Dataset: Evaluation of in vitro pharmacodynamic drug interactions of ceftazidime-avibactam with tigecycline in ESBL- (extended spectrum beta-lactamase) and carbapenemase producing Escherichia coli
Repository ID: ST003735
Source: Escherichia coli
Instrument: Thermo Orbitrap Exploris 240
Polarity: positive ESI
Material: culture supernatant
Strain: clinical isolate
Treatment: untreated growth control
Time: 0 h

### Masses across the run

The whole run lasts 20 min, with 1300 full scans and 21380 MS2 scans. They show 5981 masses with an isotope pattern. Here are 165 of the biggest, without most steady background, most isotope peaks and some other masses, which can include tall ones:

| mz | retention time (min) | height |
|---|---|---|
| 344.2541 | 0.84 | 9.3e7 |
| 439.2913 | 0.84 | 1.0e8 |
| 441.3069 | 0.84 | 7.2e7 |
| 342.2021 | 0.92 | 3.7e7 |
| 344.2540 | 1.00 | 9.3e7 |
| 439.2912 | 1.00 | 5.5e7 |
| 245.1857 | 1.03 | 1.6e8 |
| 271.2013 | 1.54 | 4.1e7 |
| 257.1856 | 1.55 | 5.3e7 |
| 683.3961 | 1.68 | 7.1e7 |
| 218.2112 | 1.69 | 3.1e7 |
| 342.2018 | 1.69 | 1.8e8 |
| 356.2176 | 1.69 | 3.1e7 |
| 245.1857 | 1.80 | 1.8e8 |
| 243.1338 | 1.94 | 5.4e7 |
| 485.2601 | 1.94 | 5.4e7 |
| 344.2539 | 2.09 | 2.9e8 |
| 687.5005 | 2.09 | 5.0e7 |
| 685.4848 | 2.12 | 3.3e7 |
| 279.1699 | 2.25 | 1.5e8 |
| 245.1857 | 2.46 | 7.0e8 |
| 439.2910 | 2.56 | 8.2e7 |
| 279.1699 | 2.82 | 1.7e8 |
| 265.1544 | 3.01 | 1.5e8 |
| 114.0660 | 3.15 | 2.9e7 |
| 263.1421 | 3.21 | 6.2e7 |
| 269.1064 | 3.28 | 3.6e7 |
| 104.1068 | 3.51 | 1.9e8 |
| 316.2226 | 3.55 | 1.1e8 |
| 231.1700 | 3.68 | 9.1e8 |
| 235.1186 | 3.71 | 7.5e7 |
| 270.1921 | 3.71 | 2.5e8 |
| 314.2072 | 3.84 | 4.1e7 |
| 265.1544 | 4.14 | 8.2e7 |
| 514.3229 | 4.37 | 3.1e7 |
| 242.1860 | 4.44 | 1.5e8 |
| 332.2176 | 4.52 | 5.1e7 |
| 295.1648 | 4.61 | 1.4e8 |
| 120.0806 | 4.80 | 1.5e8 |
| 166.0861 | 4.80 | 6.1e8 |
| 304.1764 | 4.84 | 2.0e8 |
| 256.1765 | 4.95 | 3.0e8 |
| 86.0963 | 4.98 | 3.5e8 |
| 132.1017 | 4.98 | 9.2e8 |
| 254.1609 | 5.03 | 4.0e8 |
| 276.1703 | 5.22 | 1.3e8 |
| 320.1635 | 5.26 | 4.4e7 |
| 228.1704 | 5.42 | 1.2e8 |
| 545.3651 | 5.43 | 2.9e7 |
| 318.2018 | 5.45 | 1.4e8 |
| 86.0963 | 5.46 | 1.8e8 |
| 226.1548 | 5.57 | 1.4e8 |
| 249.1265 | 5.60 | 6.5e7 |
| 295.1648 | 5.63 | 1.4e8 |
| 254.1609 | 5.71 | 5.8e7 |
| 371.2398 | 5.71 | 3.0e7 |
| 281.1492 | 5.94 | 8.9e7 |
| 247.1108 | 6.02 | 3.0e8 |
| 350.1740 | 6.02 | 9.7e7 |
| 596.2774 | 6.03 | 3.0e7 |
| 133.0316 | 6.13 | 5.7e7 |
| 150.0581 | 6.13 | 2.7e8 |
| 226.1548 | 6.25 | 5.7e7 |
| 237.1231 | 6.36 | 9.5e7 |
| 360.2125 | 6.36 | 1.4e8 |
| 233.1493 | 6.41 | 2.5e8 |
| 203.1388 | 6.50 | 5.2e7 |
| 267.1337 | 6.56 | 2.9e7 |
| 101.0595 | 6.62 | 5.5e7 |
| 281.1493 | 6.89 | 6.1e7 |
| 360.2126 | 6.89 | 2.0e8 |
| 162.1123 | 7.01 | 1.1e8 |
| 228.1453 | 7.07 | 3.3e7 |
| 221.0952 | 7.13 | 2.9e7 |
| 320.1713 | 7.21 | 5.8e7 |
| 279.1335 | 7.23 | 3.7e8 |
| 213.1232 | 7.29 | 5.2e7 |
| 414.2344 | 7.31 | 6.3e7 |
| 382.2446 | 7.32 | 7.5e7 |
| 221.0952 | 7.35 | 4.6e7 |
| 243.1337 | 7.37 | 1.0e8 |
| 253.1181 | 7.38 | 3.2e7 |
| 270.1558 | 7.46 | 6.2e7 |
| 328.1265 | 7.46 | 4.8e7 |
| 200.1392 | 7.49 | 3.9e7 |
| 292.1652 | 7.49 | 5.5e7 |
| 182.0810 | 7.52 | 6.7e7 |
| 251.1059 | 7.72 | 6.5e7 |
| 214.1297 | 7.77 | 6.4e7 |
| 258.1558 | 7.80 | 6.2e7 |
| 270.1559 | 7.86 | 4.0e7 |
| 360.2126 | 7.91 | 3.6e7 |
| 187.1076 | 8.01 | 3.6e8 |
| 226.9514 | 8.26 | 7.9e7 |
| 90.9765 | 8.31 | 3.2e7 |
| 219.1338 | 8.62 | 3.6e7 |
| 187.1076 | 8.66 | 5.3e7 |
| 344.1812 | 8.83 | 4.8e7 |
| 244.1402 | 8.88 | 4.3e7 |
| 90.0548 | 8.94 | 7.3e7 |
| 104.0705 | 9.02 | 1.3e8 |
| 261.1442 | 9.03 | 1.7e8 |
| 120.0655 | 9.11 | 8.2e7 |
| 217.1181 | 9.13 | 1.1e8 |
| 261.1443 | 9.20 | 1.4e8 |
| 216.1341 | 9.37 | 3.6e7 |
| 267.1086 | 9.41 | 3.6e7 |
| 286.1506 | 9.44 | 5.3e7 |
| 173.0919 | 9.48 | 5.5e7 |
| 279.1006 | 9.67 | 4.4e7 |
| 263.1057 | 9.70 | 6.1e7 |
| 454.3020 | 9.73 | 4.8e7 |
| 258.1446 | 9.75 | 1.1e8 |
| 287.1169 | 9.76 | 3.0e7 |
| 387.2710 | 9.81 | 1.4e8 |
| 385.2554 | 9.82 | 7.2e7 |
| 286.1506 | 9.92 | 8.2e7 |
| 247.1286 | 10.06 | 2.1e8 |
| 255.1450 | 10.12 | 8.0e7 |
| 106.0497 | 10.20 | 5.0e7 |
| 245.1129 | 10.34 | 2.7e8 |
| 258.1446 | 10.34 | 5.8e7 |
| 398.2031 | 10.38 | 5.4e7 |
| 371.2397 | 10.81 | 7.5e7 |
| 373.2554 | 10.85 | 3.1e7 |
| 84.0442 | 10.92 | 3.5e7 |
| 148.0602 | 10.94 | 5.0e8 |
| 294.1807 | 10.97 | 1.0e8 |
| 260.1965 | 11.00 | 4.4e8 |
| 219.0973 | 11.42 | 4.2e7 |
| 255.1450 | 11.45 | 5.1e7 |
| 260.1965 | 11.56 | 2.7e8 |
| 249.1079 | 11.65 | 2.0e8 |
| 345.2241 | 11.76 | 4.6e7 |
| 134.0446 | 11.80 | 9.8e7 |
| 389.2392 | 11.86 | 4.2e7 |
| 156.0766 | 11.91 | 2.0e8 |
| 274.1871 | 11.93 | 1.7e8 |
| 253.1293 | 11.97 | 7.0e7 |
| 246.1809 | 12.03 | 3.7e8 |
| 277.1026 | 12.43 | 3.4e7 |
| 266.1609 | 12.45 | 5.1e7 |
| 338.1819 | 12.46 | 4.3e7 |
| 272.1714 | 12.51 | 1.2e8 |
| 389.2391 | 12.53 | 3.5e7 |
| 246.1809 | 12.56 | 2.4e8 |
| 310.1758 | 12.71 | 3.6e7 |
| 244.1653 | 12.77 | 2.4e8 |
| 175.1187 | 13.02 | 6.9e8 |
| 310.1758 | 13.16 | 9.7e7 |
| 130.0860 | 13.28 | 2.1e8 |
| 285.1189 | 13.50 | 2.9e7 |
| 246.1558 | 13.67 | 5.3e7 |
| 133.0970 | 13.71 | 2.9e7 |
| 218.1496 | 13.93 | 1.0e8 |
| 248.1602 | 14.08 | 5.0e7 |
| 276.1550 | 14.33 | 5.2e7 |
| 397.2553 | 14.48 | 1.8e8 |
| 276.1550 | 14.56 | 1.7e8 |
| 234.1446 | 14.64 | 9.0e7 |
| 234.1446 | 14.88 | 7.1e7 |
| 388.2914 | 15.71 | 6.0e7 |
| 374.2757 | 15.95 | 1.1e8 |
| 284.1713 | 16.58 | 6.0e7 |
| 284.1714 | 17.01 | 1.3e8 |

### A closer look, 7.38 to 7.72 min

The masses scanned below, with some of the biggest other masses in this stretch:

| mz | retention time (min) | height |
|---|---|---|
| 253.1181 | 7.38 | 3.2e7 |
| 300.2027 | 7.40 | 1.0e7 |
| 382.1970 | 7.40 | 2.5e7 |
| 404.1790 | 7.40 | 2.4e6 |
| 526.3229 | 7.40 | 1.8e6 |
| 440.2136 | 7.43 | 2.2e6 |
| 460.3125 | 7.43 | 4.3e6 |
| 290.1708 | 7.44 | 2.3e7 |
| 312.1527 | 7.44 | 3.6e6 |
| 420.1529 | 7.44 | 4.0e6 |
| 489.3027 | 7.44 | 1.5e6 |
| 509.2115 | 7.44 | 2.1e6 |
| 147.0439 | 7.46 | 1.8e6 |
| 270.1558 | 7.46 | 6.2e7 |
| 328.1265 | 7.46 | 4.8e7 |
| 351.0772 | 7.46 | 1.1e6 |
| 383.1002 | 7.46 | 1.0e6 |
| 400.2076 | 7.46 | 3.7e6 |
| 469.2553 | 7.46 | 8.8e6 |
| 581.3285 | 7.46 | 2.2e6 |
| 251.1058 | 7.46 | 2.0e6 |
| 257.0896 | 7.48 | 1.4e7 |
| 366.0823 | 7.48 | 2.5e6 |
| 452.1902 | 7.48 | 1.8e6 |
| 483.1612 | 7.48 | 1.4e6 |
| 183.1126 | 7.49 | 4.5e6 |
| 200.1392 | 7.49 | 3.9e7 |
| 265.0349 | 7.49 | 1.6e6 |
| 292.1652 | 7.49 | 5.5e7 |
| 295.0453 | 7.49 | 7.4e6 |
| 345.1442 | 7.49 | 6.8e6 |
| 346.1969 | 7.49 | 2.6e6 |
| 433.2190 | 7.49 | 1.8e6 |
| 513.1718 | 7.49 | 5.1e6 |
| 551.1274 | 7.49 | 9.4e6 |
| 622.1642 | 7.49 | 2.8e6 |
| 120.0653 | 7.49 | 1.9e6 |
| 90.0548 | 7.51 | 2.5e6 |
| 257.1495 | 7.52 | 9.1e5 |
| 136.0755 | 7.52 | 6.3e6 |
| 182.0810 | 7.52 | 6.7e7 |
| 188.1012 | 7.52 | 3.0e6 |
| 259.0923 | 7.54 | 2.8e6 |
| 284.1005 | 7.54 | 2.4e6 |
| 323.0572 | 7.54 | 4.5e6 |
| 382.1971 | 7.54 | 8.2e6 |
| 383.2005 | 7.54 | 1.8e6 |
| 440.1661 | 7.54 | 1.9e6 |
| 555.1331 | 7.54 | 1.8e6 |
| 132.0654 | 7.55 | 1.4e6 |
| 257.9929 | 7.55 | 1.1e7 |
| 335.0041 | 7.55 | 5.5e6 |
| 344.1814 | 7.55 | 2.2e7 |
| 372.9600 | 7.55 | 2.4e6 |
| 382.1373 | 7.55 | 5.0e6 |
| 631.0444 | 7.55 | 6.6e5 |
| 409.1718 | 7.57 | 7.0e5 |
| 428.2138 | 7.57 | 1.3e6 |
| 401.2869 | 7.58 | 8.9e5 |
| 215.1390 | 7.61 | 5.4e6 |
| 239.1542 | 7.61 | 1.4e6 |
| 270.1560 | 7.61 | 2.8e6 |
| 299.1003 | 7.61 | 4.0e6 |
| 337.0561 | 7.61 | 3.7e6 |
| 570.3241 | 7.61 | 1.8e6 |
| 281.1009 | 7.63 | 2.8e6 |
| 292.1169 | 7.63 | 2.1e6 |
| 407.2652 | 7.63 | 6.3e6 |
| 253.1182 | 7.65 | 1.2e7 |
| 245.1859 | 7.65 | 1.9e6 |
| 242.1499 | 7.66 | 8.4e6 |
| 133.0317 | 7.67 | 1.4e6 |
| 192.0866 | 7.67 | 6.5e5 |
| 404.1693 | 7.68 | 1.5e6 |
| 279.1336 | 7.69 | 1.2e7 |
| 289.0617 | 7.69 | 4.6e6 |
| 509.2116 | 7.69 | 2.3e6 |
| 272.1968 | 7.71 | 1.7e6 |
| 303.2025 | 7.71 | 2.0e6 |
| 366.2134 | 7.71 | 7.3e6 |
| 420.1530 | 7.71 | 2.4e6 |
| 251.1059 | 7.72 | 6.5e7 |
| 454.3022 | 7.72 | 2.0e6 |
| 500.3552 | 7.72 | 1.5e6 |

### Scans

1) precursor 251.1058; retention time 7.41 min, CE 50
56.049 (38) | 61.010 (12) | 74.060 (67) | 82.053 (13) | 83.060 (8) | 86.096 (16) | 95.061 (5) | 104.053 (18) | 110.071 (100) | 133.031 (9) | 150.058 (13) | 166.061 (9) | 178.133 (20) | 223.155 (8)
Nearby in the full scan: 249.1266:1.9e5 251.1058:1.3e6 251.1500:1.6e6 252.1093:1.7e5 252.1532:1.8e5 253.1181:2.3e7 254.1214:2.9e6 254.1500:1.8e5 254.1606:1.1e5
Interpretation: [M+H]+ of C9H18N2O4S; probably Thr-Met, CSCCC(NC(=O)C(N)C(C)O)C(=O)O or a near isomer. Likely class: Carboxylic acids and derivatives. The spectrum may be mixed.
Peak formulas, by exact mass: m/z 56.049 C3H6N+; m/z 61.010 C2H5S+; m/z 74.060 C3H8NO+; m/z 83.060 C4H7N2+; m/z 86.096 C5H12N+; m/z 95.061 C5H7N2+; m/z 104.053 C4H10NS+; m/z 133.031 C5H9O2S+; m/z 150.058 C5H12NO2S+

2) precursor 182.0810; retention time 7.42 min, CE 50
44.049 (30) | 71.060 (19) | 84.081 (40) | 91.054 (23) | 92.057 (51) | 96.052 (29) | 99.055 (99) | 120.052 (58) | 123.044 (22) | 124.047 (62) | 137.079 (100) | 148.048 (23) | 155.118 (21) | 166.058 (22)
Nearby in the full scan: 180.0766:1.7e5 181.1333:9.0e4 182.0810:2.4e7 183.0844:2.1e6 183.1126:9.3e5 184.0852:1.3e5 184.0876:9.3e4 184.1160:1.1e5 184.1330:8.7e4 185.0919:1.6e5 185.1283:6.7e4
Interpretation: Ion formula C9H12NO3+; adduct and structure open. Possibly formed in the source. Some main peaks are unassigned, so the spectrum may be mixed.

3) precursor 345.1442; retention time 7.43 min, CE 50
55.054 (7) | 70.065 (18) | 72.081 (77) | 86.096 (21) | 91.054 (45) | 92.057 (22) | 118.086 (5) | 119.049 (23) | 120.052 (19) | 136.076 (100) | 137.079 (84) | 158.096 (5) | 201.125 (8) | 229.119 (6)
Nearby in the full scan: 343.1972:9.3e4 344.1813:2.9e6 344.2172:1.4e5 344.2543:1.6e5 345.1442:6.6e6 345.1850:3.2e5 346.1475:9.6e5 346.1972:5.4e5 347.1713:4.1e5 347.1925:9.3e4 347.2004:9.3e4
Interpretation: [M+H]+ of C18H20N2O5; a weak lead is Tyr-Tyr, NC(Cc1ccc(O)cc1)C(=O)NC(Cc1ccc(O)cc1)C(=O)O or something close to it. Likely class: Carboxylic acids and derivatives.
Ranked candidates for C18H20N2O5 [M+H]+: Tyr-Tyr, NC(Cc1ccc(O)cc1)C(=O)NC(Cc1ccc(O)cc1)C(=O)O, p=35%; other, p=65%
Peak formulas, by exact mass: m/z 55.054 C4H7+; m/z 70.065 C4H8N+; m/z 72.081 C4H10N+; m/z 86.096 C5H12N+; m/z 91.054 C7H7+; m/z 118.086 C5H12NO2+; m/z 119.049 C8H7O+; m/z 136.076 C8H10NO+; m/z 158.096 C11H12N+

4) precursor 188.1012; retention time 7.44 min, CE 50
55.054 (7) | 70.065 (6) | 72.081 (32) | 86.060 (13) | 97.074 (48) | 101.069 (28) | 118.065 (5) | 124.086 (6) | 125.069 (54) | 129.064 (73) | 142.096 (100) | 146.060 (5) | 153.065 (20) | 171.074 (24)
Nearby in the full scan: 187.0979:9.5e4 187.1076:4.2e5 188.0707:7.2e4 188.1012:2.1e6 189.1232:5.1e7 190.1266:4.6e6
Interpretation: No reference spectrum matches. Formula: undetermined. Losses from the precursor: NH3 to 171.074, H2O + NH3 to 153.065, CH2O2 to 142.096. Low-mass fragments fit 86.060 C4H8NO+, 72.081 C4H10N+, 70.065 C4H8N+, 55.054 C4H7+.

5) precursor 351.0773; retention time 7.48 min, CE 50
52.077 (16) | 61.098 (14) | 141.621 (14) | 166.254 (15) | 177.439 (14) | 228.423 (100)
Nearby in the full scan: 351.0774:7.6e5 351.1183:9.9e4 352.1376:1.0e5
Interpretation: Ion formula C14H20KN2O4S+; adduct and structure open. Another ion of the same compound would help confirm this. Some main peaks are unassigned, so the spectrum may be mixed.

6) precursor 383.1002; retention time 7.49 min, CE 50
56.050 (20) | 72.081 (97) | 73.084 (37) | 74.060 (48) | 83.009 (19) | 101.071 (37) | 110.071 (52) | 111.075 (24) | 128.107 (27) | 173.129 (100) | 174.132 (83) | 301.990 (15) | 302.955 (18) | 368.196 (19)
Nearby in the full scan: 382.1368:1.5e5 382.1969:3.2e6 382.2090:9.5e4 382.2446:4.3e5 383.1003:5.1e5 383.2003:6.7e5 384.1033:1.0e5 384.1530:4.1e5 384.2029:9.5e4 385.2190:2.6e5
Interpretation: Elutes with scan 3, and the two masses fit one molecule, C18H20N2O5, as [M+H]+ there and [M+K]+ here. That would make the ion C18H20KN2O5+.

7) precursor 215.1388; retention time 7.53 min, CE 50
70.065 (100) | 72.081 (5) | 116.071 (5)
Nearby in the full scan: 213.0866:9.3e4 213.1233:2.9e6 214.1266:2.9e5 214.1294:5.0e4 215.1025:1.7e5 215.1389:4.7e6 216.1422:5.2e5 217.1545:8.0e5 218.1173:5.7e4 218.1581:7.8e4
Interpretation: [M+H]+ of C10H18N2O3; probably H-Pro-Val-OH, CC(C)C(NC(=O)C1CCCN1)C(=O)O or a near isomer. Likely class: Carboxylic acids and derivatives.
Peak formulas, by exact mass: m/z 70.065 C4H8N+; m/z 72.081 C4H10N+; m/z 116.071 C5H10NO2+ (loss of C5H9NO)

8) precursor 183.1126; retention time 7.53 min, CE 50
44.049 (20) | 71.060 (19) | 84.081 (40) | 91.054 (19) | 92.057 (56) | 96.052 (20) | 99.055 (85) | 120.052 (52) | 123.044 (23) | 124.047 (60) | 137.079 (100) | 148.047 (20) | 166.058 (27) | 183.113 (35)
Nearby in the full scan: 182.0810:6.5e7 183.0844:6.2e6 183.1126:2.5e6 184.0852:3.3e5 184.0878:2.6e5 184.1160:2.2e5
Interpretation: Ion formula C9H15N2O2+; adduct and structure open. Likely class: Carboxylic acids and derivatives. The spectrum may be mixed.
Peak formulas, by exact mass: m/z 44.049 C2H6N+; m/z 71.060 C3H7N2+; m/z 84.081 C5H10N+ (loss of C4H5NO2); m/z 91.054 C7H7+ (loss of C2H8N2O2); m/z 99.055 C4H7N2O+ (loss of C5H8O); m/z 123.044 C7H7O2+ (loss of C2H8N2); m/z 183.113 C9H15N2O2+ (precursor)

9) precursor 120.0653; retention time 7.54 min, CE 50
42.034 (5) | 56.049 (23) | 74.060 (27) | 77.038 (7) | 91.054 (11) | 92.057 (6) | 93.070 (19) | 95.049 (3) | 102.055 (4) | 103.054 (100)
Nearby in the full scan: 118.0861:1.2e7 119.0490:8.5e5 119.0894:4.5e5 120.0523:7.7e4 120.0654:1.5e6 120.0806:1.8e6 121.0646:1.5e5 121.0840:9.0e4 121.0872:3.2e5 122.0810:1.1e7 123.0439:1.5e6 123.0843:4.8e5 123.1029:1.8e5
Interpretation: Ion formula C4H10NO3+; adduct and structure open. The spectrum may be mixed.

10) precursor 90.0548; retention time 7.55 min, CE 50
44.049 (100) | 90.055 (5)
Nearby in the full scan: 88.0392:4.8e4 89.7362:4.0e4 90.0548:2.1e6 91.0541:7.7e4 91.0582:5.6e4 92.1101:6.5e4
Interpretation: Likely formula C3H7NO2 ([M+H]+, ion C3H8NO2+).
Peak formulas, by exact mass: m/z 44.049 C2H6N+ (loss of CH2O2); m/z 90.055 C3H8NO2+ (precursor)

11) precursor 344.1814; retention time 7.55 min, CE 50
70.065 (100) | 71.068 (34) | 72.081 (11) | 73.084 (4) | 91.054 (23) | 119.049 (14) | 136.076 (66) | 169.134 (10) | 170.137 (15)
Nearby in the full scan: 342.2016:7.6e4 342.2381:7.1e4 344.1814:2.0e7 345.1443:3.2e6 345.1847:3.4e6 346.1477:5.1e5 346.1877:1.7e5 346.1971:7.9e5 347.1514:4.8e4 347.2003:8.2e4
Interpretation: [M+H]+ of C15H25N3O6; a weak lead is Pro-Val-Glu, CC(C)C(NC(=O)C1CCCN1)C(=O)NC(CCC(=O)O)C(=O)O or something close to it.
Ranked candidates for C15H25N3O6 [M+H]+: Pro-Val-Glu, CC(C)C(NC(=O)C1CCCN1)C(=O)NC(CCC(=O)O)C(=O)O, p=34%; other, p=66%
Peak formulas, by exact mass: m/z 70.065 C4H8N+; m/z 72.081 C4H10N+; m/z 91.054 C7H7+; m/z 119.049 C8H7O+; m/z 136.076 C8H10NO+; m/z 169.134 C9H17N2O+

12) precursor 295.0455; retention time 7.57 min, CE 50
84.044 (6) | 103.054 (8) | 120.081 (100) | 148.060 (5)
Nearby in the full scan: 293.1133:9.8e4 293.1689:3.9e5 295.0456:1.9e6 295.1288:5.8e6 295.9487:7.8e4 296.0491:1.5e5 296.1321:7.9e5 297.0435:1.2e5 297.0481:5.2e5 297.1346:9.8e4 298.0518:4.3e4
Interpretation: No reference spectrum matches. Formula: undetermined. Low-mass fragments fit 103.054 C8H7+, 84.044 C4H6NO+. The spectrum may be mixed.

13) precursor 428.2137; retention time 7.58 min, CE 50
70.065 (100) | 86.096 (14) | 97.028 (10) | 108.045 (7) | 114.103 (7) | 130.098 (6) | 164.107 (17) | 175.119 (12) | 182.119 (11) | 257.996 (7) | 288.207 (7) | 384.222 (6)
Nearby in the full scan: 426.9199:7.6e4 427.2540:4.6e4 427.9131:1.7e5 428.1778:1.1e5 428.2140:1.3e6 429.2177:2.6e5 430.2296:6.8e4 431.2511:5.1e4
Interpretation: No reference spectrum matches. Formula: undetermined. Low-mass fragments fit 164.107 C10H14NO+, 97.028 C5H5O2+, 86.096 C5H12N+, 70.065 C4H8N+. Commonly read as 70.065 (proline immonium), though other structures fit.

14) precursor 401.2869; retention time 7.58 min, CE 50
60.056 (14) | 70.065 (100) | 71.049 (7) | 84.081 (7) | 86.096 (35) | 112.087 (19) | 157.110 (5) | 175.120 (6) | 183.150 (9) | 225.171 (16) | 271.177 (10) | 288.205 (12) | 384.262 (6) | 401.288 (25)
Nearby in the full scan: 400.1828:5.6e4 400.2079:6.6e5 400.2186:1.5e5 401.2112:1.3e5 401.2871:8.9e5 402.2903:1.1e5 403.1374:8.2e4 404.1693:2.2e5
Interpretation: [M+H]+ of C18H36N6O4; probably isoleucylleucylarginine, CCC(C)C(N)C(=O)NC(CC(C)C)C(=O)NC(CCCN=C(N)N)C(=O)O or a near isomer. Likely class: Polypeptides.
Peak formulas, by exact mass: m/z 70.065 C4H8N+; m/z 71.049 C4H7O+; m/z 84.081 C5H10N+; m/z 86.096 C5H12N+; m/z 112.087 C5H10N3+; m/z 175.120 C6H15N4O2+; m/z 183.150 C10H19N2O+; m/z 225.171 C11H21N4O+; m/z 401.288 C18H37N6O4+ (precursor)

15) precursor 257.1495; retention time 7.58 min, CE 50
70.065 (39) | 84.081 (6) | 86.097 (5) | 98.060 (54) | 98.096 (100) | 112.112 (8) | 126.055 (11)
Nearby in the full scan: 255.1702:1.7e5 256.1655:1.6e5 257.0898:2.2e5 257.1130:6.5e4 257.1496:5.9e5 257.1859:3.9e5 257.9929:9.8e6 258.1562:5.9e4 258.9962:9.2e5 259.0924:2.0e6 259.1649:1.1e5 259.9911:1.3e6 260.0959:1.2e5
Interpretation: Likely formula C12H20N2O4 ([M+H]+, ion C12H21N2O4+). Likely class: Carboxylic acids and derivatives. The spectrum may be mixed.
Ranked candidates for C12H20N2O4 [M+H]+: CCC(C)C(NC(=O)CN1CCCC1=O)C(=O)O, p=10%; CC(C)CC(NC(=O)C1CCCN1C=O)C(=O)O (in silico), p=6%; CCC(C)C(NC(=O)C1CCCN1C=O)C(=O)O (in silico), p=5%; CC(C)CC(NC(=O)CN1CCCC1=O)C(=O)O, p=3%; other, p=76%
Peak formulas, by exact mass: m/z 70.065 C4H8N+; m/z 84.081 C5H10N+; m/z 86.097 C5H12N+; m/z 98.060 C5H8NO+; m/z 98.096 C6H12N+; m/z 112.112 C7H14N+; m/z 126.055 C6H8NO2+

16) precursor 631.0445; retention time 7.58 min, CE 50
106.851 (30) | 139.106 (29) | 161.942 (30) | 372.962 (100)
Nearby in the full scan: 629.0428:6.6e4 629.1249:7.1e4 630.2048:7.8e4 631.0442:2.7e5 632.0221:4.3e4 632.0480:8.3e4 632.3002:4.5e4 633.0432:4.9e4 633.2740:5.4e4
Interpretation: Likely inorganic or metal-containing ion.

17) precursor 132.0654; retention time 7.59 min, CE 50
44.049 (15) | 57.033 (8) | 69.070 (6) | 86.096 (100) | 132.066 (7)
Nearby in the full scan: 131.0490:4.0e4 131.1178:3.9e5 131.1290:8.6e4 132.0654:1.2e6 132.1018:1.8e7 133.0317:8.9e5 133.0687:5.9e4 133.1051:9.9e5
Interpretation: Ion formula C5H10NO3+; adduct and structure open. Some main peaks are unassigned, so the spectrum may be mixed. The spectrum may be mixed.

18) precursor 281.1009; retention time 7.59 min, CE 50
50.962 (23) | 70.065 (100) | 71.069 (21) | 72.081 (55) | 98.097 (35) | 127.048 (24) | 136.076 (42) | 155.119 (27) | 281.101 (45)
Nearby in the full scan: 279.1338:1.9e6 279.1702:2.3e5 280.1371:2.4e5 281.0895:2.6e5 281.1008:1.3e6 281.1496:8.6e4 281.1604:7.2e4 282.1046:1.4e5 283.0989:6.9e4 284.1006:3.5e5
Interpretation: Likely formula C13H14N4O2 ([M+Na]+, ion C13H14N4NaO2+). A better scan would help confirm this.
Ranked candidates for C13H14N4O2 [M+Na]+: 1-[2-(dimethylamino)ethyl]chromeno[3,4-d]triazol-4-one, CN(C)CCn1nnc2c(=O)oc3ccccc3c21, p=34%; other, p=66%
Peak formulas, by exact mass: m/z 70.065 C4H8N+; m/z 72.081 C4H10N+; m/z 127.048 C3H8N2NaO2+; m/z 136.076 C8H10NO+; m/z 281.101 C13H14N4NaO2+ (precursor)

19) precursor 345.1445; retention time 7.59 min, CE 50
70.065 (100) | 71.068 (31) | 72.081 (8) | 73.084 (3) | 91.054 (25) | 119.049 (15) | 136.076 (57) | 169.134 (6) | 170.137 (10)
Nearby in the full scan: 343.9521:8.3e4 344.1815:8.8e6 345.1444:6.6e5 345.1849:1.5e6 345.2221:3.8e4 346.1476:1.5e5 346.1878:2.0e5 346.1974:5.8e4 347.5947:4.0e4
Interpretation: [M+H]+ of C18H20N2O5; probably Tyr-Tyr, NC(Cc1ccc(O)cc1)C(=O)NC(Cc1ccc(O)cc1)C(=O)O or a near isomer. Likely class: Carboxylic acids and derivatives. The spectrum may be mixed.
Peak formulas, by exact mass: m/z 70.065 C4H8N+; m/z 72.081 C4H10N+; m/z 91.054 C7H7+; m/z 119.049 C8H7O+; m/z 136.076 C8H10NO+

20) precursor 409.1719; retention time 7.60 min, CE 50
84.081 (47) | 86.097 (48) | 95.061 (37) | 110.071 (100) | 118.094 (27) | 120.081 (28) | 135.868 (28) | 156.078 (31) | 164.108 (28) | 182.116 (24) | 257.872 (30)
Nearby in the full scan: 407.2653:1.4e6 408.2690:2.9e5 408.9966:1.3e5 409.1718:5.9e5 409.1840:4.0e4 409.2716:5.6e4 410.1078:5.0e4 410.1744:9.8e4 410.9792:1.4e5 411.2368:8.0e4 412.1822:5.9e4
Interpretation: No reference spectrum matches. Formula: undetermined. Low-mass fragments fit 120.081 C8H10N+, 110.071 C5H8N3+, 95.061 C5H7N2+, 86.097 C5H12N+, 84.081 C5H10N+. Commonly read as 120.081 (phenylalanine immonium), 110.071 (histidine immonium), 86.097 (leucine or isoleucine immonium), though other structures fit.

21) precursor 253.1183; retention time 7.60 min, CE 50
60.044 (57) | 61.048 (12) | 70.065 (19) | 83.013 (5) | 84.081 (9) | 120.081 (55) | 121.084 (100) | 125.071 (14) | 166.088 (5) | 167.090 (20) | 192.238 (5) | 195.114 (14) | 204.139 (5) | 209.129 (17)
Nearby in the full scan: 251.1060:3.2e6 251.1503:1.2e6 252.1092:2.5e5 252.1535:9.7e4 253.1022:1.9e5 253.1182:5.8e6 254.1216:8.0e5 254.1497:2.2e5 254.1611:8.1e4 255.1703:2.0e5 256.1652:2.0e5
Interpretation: Ion formula C12H17N2O4+; adduct and structure open. Likely class: Carboxylic acids and derivatives.
Peak formulas, by exact mass: m/z 60.044 C2H6NO+; m/z 70.065 C4H8N+; m/z 83.013 C4H3O2+; m/z 84.081 C5H10N+; m/z 120.081 C8H10N+; m/z 125.071 C6H9N2O+; m/z 209.129 C11H17N2O2+ (loss of CO2)

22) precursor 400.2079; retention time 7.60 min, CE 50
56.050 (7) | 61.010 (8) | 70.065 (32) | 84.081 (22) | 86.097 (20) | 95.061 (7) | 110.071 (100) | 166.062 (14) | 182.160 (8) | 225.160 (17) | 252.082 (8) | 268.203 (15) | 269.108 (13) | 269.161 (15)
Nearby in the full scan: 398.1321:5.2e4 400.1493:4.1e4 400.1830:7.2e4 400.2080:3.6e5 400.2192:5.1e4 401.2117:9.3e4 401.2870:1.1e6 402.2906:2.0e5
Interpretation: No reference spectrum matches. Formula candidates: C18H30N3O7+ 0.09. Low-mass fragments fit 110.071 C5H8N3+, 95.061 C5H7N2+, 86.097 C5H12N+, 84.081 C5H10N+, 70.065 C4H8N+, 56.050 C3H6N+. Commonly read as 110.071 (histidine immonium), 86.097 (leucine or isoleucine immonium), 84.081 (lysine or pipecolate immonium), though other structures fit.

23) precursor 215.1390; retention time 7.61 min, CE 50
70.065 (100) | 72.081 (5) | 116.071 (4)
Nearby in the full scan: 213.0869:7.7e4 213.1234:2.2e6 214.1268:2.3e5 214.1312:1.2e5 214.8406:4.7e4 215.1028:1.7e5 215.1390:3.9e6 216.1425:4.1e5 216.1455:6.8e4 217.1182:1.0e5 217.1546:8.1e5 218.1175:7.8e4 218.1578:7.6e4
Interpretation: [M+H]+ of C10H18N2O3; probably H-Pro-Val-OH, CC(C)C(NC(=O)C1CCCN1)C(=O)O or a near isomer. Likely class: Carboxylic acids and derivatives.
Peak formulas, by exact mass: m/z 70.065 C4H8N+; m/z 72.081 C4H10N+

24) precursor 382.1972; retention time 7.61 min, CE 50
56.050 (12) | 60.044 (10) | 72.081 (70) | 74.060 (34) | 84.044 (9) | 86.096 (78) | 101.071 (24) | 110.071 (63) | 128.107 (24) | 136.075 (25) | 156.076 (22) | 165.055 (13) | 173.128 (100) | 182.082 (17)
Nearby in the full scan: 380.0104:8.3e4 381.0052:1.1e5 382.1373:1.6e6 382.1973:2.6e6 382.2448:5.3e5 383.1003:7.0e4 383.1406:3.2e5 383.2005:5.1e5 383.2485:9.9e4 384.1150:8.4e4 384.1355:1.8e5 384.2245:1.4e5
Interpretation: Likely formula C18H27N3O6 ([M+H]+, ion C18H28N3O6+). Likely class: Polypeptides.
Ranked candidates for C18H27N3O6 [M+H]+: Leu-Ser-Tyr, CC(C)CC(N)C(=O)NC(CO)C(=O)NC(Cc1ccc(O)cc1)C(=O)O, p=24%; Ile-Ser-Tyr, CCC(C)C(N)C(=O)NC(CO)C(=O)NC(Cc1ccc(O)cc1)C(=O)O, p=15%; other, p=61%
Peak formulas, by exact mass: m/z 56.050 C3H6N+; m/z 60.044 C2H6NO+; m/z 72.081 C4H10N+; m/z 74.060 C3H8NO+; m/z 84.044 C4H6NO+; m/z 86.096 C5H12N+; m/z 101.071 C4H9N2O+; m/z 110.071 C5H8N3+; m/z 128.107 C7H14NO+; m/z 136.075 C8H10NO+; m/z 156.076 C6H10N3O2+; m/z 165.055 C9H9O3+; m/z 173.128 C8H17N2O2+; m/z 182.082 C9H12NO3+

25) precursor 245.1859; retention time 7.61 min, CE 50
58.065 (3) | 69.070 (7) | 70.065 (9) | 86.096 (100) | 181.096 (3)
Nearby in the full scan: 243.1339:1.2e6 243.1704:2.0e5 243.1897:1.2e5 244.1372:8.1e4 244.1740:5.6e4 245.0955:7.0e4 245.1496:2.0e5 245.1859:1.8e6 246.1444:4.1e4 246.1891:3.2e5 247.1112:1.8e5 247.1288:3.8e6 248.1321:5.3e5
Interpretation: [M+H]+ of C12H24N2O3; a weak lead is H-Leu-Ile-OH, CCC(C)C(NC(=O)C(N)CC(C)C)C(=O)O or something close to it. Likely class: Carboxylic acids and derivatives.
Peak formulas, by exact mass: m/z 69.070 C5H9+; m/z 70.065 C4H8N+; m/z 86.096 C5H12N+

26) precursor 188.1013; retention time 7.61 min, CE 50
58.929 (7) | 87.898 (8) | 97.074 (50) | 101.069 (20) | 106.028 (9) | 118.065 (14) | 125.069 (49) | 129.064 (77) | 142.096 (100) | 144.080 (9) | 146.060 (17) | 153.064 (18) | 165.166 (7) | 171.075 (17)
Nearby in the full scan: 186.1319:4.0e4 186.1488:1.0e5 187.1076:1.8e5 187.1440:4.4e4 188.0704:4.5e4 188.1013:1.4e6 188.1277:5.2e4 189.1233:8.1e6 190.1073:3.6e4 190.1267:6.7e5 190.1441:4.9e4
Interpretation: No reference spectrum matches. Formula: undetermined. Losses from the precursor: NH3 to 171.075, H2O + NH3 to 153.064, CH2O2 to 142.096.

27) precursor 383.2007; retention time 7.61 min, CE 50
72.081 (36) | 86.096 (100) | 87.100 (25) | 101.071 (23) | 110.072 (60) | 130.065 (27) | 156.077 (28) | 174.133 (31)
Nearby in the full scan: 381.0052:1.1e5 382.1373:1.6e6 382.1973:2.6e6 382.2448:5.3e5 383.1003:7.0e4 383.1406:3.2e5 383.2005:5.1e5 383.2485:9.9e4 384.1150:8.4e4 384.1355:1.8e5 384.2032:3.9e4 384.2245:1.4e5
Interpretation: Likely formula C18H27N3O6 ([M+H]+, ion C18H28N3O6+). What was isolated is the M+1 isotope of that ion.

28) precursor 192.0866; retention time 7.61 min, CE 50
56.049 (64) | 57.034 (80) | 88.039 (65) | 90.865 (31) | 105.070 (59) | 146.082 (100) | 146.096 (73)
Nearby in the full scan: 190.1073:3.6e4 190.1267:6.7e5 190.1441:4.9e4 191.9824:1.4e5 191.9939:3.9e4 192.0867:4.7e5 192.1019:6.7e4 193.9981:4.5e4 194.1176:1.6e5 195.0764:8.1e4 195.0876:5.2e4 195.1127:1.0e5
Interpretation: Likely formula C7H13NO5 ([M+H]+, ion C7H14NO5+). Likely class: Carboxylic acids and derivatives.
Ranked candidates for C7H13NO5 [M+H]+: CC(NC(C(=O)O)C(C)O)C(=O)O, p=14%; CC(CO)NC(CC(=O)O)C(=O)O, p=8%; other, p=78%
Peak formulas, by exact mass: m/z 56.049 C3H6N+; m/z 57.034 C3H5O+; m/z 88.039 C3H6NO2+; m/z 146.082 C6H12NO3+ (loss of CH2O2)

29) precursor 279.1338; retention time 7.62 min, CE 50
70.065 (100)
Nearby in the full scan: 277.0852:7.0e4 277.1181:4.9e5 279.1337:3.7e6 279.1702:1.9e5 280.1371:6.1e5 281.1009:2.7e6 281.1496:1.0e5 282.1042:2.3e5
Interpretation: Tentative composition C14H19N2O4+. Likely class: Carboxylic acids and derivatives.
Ranked candidates for C14H18N2O4 [M+H]+: prolyltyrosine, O=C(O)C(Cc1ccc(O)cc1)NC(=O)C1CCCN1, p=44%; other, p=56%
Peak formulas, by exact mass: m/z 70.065 C4H8N+

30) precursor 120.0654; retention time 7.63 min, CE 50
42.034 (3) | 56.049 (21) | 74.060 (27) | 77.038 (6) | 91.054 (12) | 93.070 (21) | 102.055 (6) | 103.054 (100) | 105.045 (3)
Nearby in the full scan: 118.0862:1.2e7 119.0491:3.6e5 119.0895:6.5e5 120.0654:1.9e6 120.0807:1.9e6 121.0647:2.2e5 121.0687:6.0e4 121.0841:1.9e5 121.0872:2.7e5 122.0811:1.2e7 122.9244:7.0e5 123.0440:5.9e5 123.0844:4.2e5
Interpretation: Ion formula C4H10NO3+; adduct and structure open. The spectrum may be mixed.

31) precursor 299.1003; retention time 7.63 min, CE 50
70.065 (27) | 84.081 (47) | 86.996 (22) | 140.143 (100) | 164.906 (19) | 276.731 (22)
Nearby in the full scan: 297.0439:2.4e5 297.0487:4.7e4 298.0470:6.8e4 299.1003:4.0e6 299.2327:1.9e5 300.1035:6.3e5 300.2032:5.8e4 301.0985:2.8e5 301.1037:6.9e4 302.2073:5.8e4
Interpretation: [M+K]+ of C11H20N2O5; a weak lead is Isoleucylglutamate, CCC(C)C(N)C(=O)NC(CCC(=O)O)C(=O)O or something close to it. Likely class: Carboxylic acids and derivatives. Another ion of the same compound would help confirm this.
Peak formulas, by exact mass: m/z 70.065 C4H8N+; m/z 84.081 C5H10N+; m/z 140.143 C9H18N+

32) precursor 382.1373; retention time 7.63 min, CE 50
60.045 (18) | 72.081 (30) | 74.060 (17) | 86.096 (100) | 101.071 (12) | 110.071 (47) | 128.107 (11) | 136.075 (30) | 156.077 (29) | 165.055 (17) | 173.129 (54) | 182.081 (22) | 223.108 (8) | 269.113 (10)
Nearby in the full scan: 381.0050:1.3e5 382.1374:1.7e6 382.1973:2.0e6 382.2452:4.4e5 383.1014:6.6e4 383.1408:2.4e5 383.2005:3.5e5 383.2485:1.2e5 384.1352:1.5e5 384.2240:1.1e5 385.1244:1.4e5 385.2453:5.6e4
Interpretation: Elutes with scan 11, and the two masses fit one molecule, C15H25N3O6, as [M+H]+ there and [M+K]+ here. [M+K]+ of C15H25N3O6; a weak lead is Pro-Val-Glu, CC(C)C(NC(=O)C1CCCN1)C(=O)NC(CCC(=O)O)C(=O)O or something close to it. Another ion of the same compound would help confirm this. The spectrum may be mixed.
Peak formulas, by exact mass: m/z 60.045 C2H6NO+; m/z 72.081 C4H10N+; m/z 74.060 C3H8NO+; m/z 86.096 C5H12N+; m/z 101.071 C4H9N2O+; m/z 110.071 C5H8N3+; m/z 128.107 C7H14NO+; m/z 136.075 C8H10NO+; m/z 156.077 C6H10N3O2+; m/z 165.055 C9H9O3+; m/z 173.129 C8H17N2O2+; m/z 182.081 C9H12NO3+; m/z 223.108 C11H15N2O3+; m/z 269.113 C12H17N2O5+

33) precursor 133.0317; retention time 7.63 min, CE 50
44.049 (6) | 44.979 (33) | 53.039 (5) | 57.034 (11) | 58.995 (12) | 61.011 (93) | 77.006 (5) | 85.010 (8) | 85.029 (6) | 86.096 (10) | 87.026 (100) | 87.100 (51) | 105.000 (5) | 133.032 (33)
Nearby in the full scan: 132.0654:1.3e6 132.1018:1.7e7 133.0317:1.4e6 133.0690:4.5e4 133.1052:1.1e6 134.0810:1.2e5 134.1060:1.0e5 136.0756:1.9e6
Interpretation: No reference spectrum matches. Formula: undetermined. Losses from the precursor: CH2O2 to 87.026. Low-mass fragments fit 85.029 C4H5O2+, 57.034 C3H5O+, 53.039 C4H5+.

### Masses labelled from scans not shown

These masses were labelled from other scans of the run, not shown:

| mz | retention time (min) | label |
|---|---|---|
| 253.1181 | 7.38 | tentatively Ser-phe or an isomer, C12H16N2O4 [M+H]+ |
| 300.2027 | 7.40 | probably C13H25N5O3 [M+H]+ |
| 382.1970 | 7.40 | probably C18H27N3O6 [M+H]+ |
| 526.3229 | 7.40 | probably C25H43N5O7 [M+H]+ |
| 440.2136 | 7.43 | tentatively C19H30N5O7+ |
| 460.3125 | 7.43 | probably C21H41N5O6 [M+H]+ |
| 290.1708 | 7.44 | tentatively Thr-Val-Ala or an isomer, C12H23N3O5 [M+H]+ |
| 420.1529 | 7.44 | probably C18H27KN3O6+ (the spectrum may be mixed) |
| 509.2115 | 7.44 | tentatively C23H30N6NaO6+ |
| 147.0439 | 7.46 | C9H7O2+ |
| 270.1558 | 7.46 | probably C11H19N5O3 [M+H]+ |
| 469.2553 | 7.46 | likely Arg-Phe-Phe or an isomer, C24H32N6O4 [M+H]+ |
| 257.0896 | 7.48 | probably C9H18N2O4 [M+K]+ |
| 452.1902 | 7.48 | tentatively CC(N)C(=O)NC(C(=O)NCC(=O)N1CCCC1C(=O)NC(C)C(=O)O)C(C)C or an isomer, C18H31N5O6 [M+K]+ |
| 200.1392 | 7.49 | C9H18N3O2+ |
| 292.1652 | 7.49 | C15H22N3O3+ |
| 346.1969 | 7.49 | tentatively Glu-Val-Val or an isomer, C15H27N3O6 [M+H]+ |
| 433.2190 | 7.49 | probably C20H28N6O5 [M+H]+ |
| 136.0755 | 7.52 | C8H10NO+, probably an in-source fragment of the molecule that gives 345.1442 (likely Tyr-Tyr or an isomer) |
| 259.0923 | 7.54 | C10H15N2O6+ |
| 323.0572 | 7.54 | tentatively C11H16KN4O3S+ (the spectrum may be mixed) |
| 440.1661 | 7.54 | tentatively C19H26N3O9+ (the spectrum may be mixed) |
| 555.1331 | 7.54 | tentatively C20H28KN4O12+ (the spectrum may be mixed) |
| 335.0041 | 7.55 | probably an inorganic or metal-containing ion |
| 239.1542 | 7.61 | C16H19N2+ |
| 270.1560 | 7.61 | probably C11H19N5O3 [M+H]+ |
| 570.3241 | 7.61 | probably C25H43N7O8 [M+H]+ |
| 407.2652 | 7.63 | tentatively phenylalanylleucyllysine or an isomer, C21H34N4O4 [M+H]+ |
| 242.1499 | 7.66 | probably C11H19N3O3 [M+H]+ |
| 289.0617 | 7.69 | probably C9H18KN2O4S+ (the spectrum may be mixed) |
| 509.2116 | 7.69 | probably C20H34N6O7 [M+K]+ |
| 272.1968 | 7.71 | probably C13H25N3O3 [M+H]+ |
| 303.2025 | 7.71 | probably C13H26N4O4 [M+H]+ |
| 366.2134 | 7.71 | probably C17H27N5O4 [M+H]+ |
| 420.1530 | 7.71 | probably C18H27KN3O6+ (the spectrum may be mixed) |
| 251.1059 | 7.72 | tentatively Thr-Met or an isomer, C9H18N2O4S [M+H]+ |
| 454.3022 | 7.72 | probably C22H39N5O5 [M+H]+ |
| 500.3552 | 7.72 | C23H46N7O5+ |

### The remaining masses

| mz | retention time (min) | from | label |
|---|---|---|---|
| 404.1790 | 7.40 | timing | probably [M+Na]+ of the molecule that gives 382.1970 (C18H27N3O6) |
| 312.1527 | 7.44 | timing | probably [M+Na]+ of the molecule that gives 290.1708 (tentatively Thr-Val-Ala or an isomer) |
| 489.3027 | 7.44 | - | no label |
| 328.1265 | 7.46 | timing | probably [M+K]+ of the molecule that gives 290.1708 (tentatively Thr-Val-Ala or an isomer) |
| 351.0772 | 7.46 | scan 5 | probably C14H20KN2O4S+ (the spectrum may be mixed) |
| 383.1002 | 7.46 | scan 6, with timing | probably [M+K]+ of the molecule that gives 345.1442 (likely Tyr-Tyr or an isomer) |
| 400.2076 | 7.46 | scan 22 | no label |
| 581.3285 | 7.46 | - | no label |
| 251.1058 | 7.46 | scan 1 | likely Thr-Met or an isomer, C9H18N2O4S [M+H]+ (the spectrum may be mixed) |
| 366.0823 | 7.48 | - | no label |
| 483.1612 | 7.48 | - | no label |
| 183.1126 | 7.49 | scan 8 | C9H15N2O2+ (the spectrum may be mixed) |
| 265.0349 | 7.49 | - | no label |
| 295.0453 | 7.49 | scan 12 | no label |
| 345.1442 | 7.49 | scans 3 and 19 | likely Tyr-Tyr or an isomer, C18H20N2O5 [M+H]+ (the spectrum may be mixed) |
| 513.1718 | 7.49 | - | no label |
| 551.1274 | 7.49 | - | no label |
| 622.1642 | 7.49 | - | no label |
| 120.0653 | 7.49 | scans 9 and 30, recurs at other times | probably C4H10NO3+ (the spectrum may be mixed) (perhaps background, or a peak's tail) |
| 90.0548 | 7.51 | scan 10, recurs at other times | probably C3H7NO2 [M+H]+ (perhaps background, or a peak's tail) |
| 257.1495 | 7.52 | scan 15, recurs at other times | probably C12H20N2O4 [M+H]+ (the spectrum may be mixed) (perhaps background, or a peak's tail) |
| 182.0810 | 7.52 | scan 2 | probably C9H12NO3+ (the spectrum may be mixed) |
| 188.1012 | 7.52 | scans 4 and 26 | no label |
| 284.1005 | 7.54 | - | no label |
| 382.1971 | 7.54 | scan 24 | probably C18H27N3O6 [M+H]+ |
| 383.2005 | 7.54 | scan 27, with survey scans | probably an isotope peak of 382.1971 |
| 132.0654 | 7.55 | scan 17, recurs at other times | probably C5H10NO3+ (the spectrum may be mixed) (perhaps background, or a peak's tail) |
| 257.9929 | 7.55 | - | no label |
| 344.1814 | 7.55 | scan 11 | tentatively Pro-Val-Glu or an isomer, C15H25N3O6 [M+H]+ |
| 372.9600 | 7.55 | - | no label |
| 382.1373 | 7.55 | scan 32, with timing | probably [M+K]+ of the molecule that gives 344.1814 (tentatively Pro-Val-Glu or an isomer) |
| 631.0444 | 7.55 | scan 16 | probably an inorganic or metal-containing ion |
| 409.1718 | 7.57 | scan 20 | no label |
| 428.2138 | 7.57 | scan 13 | no label |
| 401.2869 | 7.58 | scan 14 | likely isoleucylleucylarginine or an isomer, C18H36N6O4 [M+H]+ |
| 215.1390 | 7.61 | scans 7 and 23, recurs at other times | likely H-Pro-Val-OH or an isomer, C10H18N2O3 [M+H]+ (perhaps background, or a peak's tail) |
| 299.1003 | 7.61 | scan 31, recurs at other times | tentatively Isoleucylglutamate or an isomer, C11H20N2O5 [M+K]+ (perhaps background, or a peak's tail) |
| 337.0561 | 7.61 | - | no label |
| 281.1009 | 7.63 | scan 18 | probably C13H14N4O2 [M+Na]+ |
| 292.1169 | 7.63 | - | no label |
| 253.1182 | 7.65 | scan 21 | C12H17N2O4+ |
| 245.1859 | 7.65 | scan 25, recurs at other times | tentatively H-Leu-Ile-OH or an isomer, C12H24N2O3 [M+H]+ (perhaps background, or a peak's tail) |
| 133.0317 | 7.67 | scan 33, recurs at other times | no label (perhaps background, or a peak's tail) |
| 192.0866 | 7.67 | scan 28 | probably C7H13NO5 [M+H]+ |
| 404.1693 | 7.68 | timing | probably [M+K]+ of the molecule that gives 366.2134 (C17H27N5O4) |
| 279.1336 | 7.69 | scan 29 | tentatively C14H19N2O4+ |

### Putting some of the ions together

- At 7.40 min, 2 masses probably come from one molecule, C18H27N3O6: 382.1970 [M+H]+ and 404.1790 [M+Na]+.
- At 7.44 min, 3 masses probably come from one molecule, tentatively Thr-Val-Ala or an isomer (C12H23N3O5): 290.1708 [M+H]+, 312.1527 [M+Na]+ and 328.1265 [M+K]+.
- At 7.49 min, 3 masses probably come from one molecule, likely Tyr-Tyr or an isomer (C18H20N2O5): 345.1442 [M+H]+, 383.1002 [M+K]+ and 136.0755 fragment.
- At 7.55 min, 2 masses probably come from one molecule, tentatively Pro-Val-Glu or an isomer (C15H25N3O6): 344.1814 [M+H]+ and 382.1373 [M+K]+.
- At 7.71 min, 2 masses probably come from one molecule, C17H27N5O4: 366.2134 [M+H]+ and 404.1693 [M+K]+.